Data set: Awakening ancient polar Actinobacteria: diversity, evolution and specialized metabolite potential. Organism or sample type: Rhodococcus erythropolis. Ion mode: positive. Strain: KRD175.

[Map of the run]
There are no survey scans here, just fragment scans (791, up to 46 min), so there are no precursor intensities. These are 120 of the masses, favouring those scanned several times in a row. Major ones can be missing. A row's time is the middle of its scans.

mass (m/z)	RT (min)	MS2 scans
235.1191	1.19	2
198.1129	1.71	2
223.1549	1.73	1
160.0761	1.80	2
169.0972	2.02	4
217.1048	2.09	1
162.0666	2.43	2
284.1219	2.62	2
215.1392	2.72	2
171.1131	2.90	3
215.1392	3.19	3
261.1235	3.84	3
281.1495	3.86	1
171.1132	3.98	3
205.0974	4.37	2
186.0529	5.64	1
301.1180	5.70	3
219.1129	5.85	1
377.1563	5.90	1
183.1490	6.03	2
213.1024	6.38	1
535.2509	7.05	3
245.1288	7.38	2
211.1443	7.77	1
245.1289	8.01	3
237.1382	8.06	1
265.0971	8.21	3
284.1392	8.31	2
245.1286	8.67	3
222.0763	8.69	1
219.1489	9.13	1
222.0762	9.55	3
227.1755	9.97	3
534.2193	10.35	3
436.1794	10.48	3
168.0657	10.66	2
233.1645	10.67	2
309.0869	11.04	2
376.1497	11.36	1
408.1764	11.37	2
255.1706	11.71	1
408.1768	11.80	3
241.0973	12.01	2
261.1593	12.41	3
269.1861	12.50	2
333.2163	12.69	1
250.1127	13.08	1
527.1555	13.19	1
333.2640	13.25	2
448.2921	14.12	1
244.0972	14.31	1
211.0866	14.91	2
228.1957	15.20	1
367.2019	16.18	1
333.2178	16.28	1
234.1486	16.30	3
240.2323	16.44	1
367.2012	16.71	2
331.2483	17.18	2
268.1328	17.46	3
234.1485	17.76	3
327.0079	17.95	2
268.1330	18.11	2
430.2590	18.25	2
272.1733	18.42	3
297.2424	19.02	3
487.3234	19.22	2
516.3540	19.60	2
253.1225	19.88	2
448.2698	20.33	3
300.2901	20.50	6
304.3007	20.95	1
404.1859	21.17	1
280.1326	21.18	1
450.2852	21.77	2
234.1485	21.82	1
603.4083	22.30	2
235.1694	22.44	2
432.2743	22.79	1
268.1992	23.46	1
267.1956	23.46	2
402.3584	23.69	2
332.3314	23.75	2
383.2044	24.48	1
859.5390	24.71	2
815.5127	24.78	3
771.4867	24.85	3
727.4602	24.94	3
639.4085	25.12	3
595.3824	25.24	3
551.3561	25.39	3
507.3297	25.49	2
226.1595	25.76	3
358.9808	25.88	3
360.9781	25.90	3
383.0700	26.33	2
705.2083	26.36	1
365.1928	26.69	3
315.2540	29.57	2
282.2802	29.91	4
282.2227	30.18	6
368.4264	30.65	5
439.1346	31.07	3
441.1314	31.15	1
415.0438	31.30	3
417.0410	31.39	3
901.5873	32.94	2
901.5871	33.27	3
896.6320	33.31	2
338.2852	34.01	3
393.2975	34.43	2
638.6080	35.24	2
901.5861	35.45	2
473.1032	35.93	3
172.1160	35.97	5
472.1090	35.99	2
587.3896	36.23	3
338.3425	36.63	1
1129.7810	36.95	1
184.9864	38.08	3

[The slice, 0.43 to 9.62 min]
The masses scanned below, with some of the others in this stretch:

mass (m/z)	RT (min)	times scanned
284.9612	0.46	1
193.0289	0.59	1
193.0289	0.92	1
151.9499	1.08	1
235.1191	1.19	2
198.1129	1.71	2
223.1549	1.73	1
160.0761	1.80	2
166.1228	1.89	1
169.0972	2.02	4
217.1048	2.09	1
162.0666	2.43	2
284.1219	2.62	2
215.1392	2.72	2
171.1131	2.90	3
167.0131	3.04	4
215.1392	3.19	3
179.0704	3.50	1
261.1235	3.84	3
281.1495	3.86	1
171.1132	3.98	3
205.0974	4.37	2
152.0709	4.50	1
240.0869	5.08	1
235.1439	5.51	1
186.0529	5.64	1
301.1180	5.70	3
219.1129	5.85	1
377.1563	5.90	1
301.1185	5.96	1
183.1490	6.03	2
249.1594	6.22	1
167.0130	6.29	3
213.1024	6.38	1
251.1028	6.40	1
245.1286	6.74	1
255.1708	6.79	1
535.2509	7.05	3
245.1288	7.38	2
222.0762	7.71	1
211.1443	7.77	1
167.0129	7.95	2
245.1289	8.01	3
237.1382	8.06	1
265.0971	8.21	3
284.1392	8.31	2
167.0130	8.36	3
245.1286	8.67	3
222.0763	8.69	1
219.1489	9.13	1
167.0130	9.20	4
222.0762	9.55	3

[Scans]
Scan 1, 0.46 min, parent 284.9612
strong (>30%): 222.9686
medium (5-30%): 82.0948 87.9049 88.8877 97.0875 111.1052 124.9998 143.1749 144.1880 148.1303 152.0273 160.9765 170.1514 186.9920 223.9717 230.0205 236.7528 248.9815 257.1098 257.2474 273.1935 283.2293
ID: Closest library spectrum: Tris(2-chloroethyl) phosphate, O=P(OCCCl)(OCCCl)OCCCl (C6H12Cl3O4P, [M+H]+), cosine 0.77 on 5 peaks; too weak to name it.

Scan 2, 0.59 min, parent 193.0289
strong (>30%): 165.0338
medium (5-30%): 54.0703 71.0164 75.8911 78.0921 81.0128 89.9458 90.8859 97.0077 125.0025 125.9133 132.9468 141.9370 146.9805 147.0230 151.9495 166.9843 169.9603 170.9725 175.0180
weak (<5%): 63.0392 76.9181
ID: Mass differences fit H2O to 175.0180, CO to 165.0338, CH2O2 to 147.0230. Candidate ion formulas, none certain: C5H9N2O4S+ 0.09.

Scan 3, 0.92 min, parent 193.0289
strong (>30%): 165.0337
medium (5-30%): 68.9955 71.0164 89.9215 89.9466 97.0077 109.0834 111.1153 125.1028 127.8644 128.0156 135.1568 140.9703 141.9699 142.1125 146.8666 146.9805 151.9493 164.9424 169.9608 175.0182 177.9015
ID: Mass differences fit H2O to 175.0182, CO to 165.0337.

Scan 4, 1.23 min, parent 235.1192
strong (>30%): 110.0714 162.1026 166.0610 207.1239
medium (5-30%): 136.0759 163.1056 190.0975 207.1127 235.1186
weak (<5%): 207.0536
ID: Tentatively Cyclo(his-pro), O=C1C(Cc2cnc[nH]2)N=C(O)C2CCCN12 (C11H14N4O2, [M+H]+). Likely class: Carboxylic acids and derivatives.
Ranked candidates: 56% Cyclo(his-pro), O=C1C(Cc2cnc[nH]2)N=C(O)C2CCCN12 as [M+H]+; 5% Pro-His, O=C(O)C(Cc1cnc[nH]1)NC(=O)C1CCCN1 as [M+H-H2O]+; 39% other
Peak formulas, by exact mass: 110.0714: C5H8N3+ loss of C6H7NO2; 136.0759: C8H10NO+ loss of C3H5N3O; 162.1026: C9H12N3+ loss of C2H3NO2; 166.0610: C7H8N3O2+ loss of C4H7N; 190.0975: C10H12N3O+ loss of CH3NO; 207.1239: C10H15N4O+ loss of CO; 235.1186: C11H15N4O2+ precursor

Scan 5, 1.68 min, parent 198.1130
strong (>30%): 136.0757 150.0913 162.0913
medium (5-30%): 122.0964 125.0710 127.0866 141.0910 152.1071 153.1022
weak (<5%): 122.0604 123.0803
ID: Ion C10H16NO3+, likely [M+H]+ of C10H15NO3; structure open.
Peak formulas, by exact mass: 122.0604: C7H8NO+ loss of C3H8O2; 122.0964: C8H12N+ loss of C2H4O3; 123.0803: C8H11O+ loss of C2H5NO2; 136.0757: C8H10NO+ loss of C2H6O2; 141.0910: C8H13O2+ loss of C2H3NO; 150.0913: C9H12NO+ loss of CH4O2; 152.1071: C9H14NO+ loss of CH2O2; 162.0913: C10H12NO+ loss of 2 H2O

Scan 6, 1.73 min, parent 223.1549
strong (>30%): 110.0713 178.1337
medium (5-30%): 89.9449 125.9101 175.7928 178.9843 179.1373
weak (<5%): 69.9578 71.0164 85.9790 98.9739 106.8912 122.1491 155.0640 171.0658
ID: Mass differences fit CH3NO to 178.1337.

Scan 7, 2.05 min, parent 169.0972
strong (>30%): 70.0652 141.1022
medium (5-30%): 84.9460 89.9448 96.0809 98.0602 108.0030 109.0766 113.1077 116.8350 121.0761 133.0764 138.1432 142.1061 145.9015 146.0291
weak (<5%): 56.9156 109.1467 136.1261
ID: Tentatively Cyclo(-Ala-Pro), CC1N=C(O)C2CCCN2C1=O (C8H12N2O2, [M+H]+). Likely class: Carboxylic acids and derivatives.
Ranked candidates for C8H12N2O2 [M+H]+: 64% Cyclo(-Ala-Pro), CC1N=C(O)C2CCCN2C1=O; 3% CC1C(=O)NC(=O)C2CCCN12; 33% other
Peak formulas, by exact mass: 70.0652: C4H8N+ loss of C4H5NO2; 96.0809: C6H10N+ loss of C2H3NO2; 98.0602: C5H8NO+ loss of C3H5NO; 109.0766: C6H9N2+ loss of C2H4O2; 113.1077: C6H13N2+ loss of C2O2; 121.0761: C7H9N2+ loss of CH4O2; 133.0764: C8H9N2+ loss of 2 H2O; 141.1022: C7H13N2O+ loss of CO

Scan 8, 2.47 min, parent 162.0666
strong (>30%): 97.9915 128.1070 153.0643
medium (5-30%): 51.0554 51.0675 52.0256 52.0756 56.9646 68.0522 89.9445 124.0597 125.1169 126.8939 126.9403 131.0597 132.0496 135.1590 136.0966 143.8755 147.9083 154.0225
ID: Unassigned.

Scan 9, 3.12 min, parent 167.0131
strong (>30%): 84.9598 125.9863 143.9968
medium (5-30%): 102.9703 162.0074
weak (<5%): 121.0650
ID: Reads as inorganic or metal-containing ion.

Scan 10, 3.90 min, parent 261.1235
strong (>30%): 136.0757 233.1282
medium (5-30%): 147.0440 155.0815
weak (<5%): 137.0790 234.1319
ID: [M+H]+ of C14H16N2O3; probably cyclo(tyrosyl-prolyl), O=C1NC(Cc2ccc(O)cc2)C(=O)N2CCCC12 or a near isomer. Likely class: Carboxylic acids and derivatives.
Peak formulas, by exact mass: 136.0757: C8H10NO+ loss of C6H7NO2; 147.0440: C9H7O2+ loss of C5H10N2O; 155.0815: C7H11N2O2+ loss of C7H6O; 233.1282: C13H17N2O2+ loss of CO

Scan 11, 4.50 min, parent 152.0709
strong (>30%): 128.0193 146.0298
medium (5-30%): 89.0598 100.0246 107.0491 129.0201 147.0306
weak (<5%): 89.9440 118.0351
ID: Mass differences fit CH3NO to 107.0491.

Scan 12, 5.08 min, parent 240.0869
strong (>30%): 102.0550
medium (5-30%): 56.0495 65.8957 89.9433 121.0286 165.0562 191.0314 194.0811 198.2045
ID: Ion C11H14NO5+, likely [M+H]+ of C11H13NO5; structure open. Likely class: Carboxylic acids and derivatives.
Peak formulas, by exact mass: 56.0495: C3H6N+ loss of C8H8O5; 102.0550: C4H8NO2+ loss of C7H6O3; 121.0286: C7H5O2+ loss of C4H9NO3; 194.0811: C10H12NO3+ loss of CH2O2

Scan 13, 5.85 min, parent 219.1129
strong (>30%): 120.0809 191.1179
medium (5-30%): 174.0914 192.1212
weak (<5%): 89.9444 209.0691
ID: Ion C12H15N2O2+, likely [M+H]+ of C12H14N2O2; structure open.
Ranked candidates for C12H14N2O2 [M+H]+: 25% Rogletimide, CCC1(c2ccncc2)CCC(=O)NC1=O; 9% Cyclo(L-Phe-Ala), CC1NC(=O)C(Cc2ccccc2)NC1=O; 66% other
Peak formulas, by exact mass: 120.0809: C8H10N+ loss of C4H5NO2; 174.0914: C11H12NO+ loss of CH3NO; 191.1179: C11H15N2O+ loss of CO

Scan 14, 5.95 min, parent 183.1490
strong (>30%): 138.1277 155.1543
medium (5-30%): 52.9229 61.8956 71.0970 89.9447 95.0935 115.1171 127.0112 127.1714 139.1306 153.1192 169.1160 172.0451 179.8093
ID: Best ion formula, uncertain: C10H19N2O+. A better scan would help confirm this.
Peak formulas, by exact mass: 138.1277: C9H16N+ loss of CH3NO; 155.1543: C9H19N2+ loss of CO

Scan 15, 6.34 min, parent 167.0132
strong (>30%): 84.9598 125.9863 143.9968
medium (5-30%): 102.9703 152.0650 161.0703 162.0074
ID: Reads as inorganic or metal-containing ion.

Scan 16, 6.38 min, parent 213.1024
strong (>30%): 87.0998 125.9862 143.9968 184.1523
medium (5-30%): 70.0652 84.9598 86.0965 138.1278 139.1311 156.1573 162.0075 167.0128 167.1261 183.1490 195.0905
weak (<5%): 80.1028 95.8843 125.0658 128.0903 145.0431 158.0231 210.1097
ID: No annotation.

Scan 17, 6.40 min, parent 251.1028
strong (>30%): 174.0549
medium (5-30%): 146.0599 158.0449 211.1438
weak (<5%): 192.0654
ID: Likely 2-acetamido-4-(2-aminophenyl)-4-oxobutanoic acid, CC(=O)NC(CC(=O)c1ccccc1N)C(=O)O (C12H14N2O4, [M+H]+). Likely class: Organooxygen compounds.
Ranked candidates for C12H14N2O4 [M+H]+: 72% 2-acetamido-4-(2-aminophenyl)-4-oxobutanoic acid, CC(=O)NC(CC(=O)c1ccccc1N)C(=O)O; 28% other
Peak formulas, by exact mass: 146.0599: C9H8NO+ loss of C3H7NO3; 158.0449: C6H8NO4+ from *C(=O)CC(NC(C)=O)C(=O)O; 174.0549: C10H8NO2+ loss of C2H7NO2; 192.0654: C10H10NO3+ from *C(CC(=O)c1ccccc1N)C(=O)O

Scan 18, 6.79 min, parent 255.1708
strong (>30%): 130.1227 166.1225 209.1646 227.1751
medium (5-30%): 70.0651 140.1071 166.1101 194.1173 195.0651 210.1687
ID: C13H23N2O3+ fits the precursor's mass; [M+H]+ of C13H22N2O3. Structure not assigned.
Peak formulas, by exact mass: 70.0651: C4H8N+ loss of C9H15NO3; 130.1227: C7H16NO+ loss of C6H7NO2; 140.1071: C8H14NO+ loss of C5H9NO2; 166.1225: C10H16NO+ loss of C3H7NO2; 194.1173: C11H16NO2+ loss of C2H7NO; 209.1646: C12H21N2O+ loss of CH2O2; 227.1751: C12H23N2O2+ loss of CO

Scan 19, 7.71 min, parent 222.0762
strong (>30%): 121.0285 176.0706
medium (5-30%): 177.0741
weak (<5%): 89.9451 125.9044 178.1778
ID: Mass differences fit CH2O2 to 176.0706. Candidate ion formulas, none certain: C11H12NO4+ 0.78. Top candidate: [M+H]+ of C11H11NO4. Assuming C11H12NO4+: fragments: 176.0706 C10H10NO2+, 121.0285 C7H5O2+.

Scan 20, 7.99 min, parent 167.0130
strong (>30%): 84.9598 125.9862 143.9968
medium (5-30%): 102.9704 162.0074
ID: Reads as inorganic or metal-containing ion.

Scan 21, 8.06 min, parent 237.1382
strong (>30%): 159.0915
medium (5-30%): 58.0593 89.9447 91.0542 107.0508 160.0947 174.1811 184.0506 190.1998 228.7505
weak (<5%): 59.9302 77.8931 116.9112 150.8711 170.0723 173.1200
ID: Mass differences fit C6H6 to 159.0915.

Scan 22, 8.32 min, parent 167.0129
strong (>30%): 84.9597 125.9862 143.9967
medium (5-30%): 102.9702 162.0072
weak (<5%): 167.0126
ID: Reads as inorganic or metal-containing ion.

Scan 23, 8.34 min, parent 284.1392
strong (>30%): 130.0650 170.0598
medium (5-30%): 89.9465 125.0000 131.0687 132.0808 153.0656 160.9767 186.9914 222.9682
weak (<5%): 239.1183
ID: [M+H]+ of C16H17N3O2; probably cyclo(L-Trp-L-Pro), O=C1NC(Cc2c[nH]c3ccccc23)C(=O)N2CCCC12 or a near isomer. Likely class: Carboxylic acids and derivatives.
Peak formulas, by exact mass: 130.0650: C9H8N+ loss of C7H10N2O2; 132.0808: C9H10N+ loss of C7H8N2O2; 153.0656: C7H9N2O2+ loss of C9H9N; 170.0598: C11H8NO+ loss of C5H10N2O; 239.1183: C15H15N2O+ loss of CH3NO

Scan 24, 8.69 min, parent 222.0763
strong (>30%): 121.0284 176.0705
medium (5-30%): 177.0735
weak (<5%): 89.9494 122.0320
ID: Mass differences fit CH2O2 to 176.0705. Candidate ion formulas, none certain: C11H12NO4+ 0.84. Top candidate: [M+H]+ of C11H11NO4. Assuming C11H12NO4+: fragment formulas: 176.0705 C10H10NO2+, 121.0284 C7H5O2+.

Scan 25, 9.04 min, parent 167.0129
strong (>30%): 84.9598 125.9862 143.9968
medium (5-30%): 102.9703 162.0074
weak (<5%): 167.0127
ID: Reads as inorganic or metal-containing ion.

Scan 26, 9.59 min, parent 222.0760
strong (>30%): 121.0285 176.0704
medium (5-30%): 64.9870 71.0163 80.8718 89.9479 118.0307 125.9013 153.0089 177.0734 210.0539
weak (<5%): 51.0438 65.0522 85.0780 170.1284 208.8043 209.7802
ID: Mass differences fit CH2O2 to 176.0704. Candidate ion formulas, none certain: C11H12NO4+ 0.66. Top candidate: [M+H]+ of C11H11NO4. Assuming C11H12NO4+: assigned product ions: 176.0704 C10H10NO2+, 121.0285 C7H5O2+.

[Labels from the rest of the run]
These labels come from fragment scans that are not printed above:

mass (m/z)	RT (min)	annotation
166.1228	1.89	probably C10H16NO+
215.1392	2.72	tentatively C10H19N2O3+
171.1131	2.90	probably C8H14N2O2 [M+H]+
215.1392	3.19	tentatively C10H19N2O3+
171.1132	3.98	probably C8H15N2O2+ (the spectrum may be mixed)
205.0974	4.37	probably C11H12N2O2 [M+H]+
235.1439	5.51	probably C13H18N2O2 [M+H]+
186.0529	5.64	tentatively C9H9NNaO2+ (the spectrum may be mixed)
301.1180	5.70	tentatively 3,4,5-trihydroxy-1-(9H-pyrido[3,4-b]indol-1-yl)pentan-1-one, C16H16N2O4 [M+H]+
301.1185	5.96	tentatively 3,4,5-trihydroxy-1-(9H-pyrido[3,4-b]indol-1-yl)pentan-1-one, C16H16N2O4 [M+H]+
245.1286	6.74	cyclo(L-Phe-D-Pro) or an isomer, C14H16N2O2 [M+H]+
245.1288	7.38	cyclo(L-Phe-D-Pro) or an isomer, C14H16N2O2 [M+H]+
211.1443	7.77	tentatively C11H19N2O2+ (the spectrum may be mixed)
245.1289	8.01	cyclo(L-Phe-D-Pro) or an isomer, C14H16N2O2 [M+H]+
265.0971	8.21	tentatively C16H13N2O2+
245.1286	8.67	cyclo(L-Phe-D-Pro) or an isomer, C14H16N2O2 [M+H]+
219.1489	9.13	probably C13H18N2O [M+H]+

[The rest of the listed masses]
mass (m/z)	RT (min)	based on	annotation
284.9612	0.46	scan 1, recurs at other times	no label (perhaps background, or a peak's tail)
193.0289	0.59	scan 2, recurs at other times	no label (perhaps background, or a peak's tail)
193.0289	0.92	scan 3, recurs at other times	no label (perhaps background, or a peak's tail)
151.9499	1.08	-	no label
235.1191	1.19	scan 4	tentatively Cyclo(his-pro), C11H14N4O2 [M+H]+
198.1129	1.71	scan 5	probably C10H15NO3 [M+H]+
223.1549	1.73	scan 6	no label
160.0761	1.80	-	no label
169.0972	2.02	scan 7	tentatively Cyclo(-Ala-Pro), C8H12N2O2 [M+H]+
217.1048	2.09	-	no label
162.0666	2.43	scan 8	no label
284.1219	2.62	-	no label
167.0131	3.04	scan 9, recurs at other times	probably an inorganic or metal-containing ion (perhaps background, or a peak's tail)
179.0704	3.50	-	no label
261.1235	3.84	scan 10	likely cyclo(tyrosyl-prolyl) or an isomer, C14H16N2O3 [M+H]+
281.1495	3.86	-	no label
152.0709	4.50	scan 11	no label
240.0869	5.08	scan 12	probably C11H13NO5 [M+H]+
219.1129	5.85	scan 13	probably C12H14N2O2 [M+H]+
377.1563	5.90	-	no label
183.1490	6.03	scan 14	tentatively C10H19N2O+
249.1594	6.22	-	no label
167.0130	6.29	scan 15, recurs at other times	probably an inorganic or metal-containing ion (perhaps background, or a peak's tail)
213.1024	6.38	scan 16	no label
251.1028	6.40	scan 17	likely 2-acetamido-4-(2-aminophenyl)-4-oxobutanoic acid, C12H14N2O4 [M+H]+
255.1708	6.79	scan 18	probably C13H22N2O3 [M+H]+
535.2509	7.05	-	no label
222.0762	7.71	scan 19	no label
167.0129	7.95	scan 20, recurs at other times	probably an inorganic or metal-containing ion (perhaps background, or a peak's tail)
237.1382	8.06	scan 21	no label
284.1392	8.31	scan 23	likely cyclo(L-Trp-L-Pro) or an isomer, C16H17N3O2 [M+H]+
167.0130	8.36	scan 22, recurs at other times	probably an inorganic or metal-containing ion (perhaps background, or a peak's tail)
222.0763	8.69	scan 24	no label
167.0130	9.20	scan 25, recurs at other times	probably an inorganic or metal-containing ion (perhaps background, or a peak's tail)
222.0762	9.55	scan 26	no label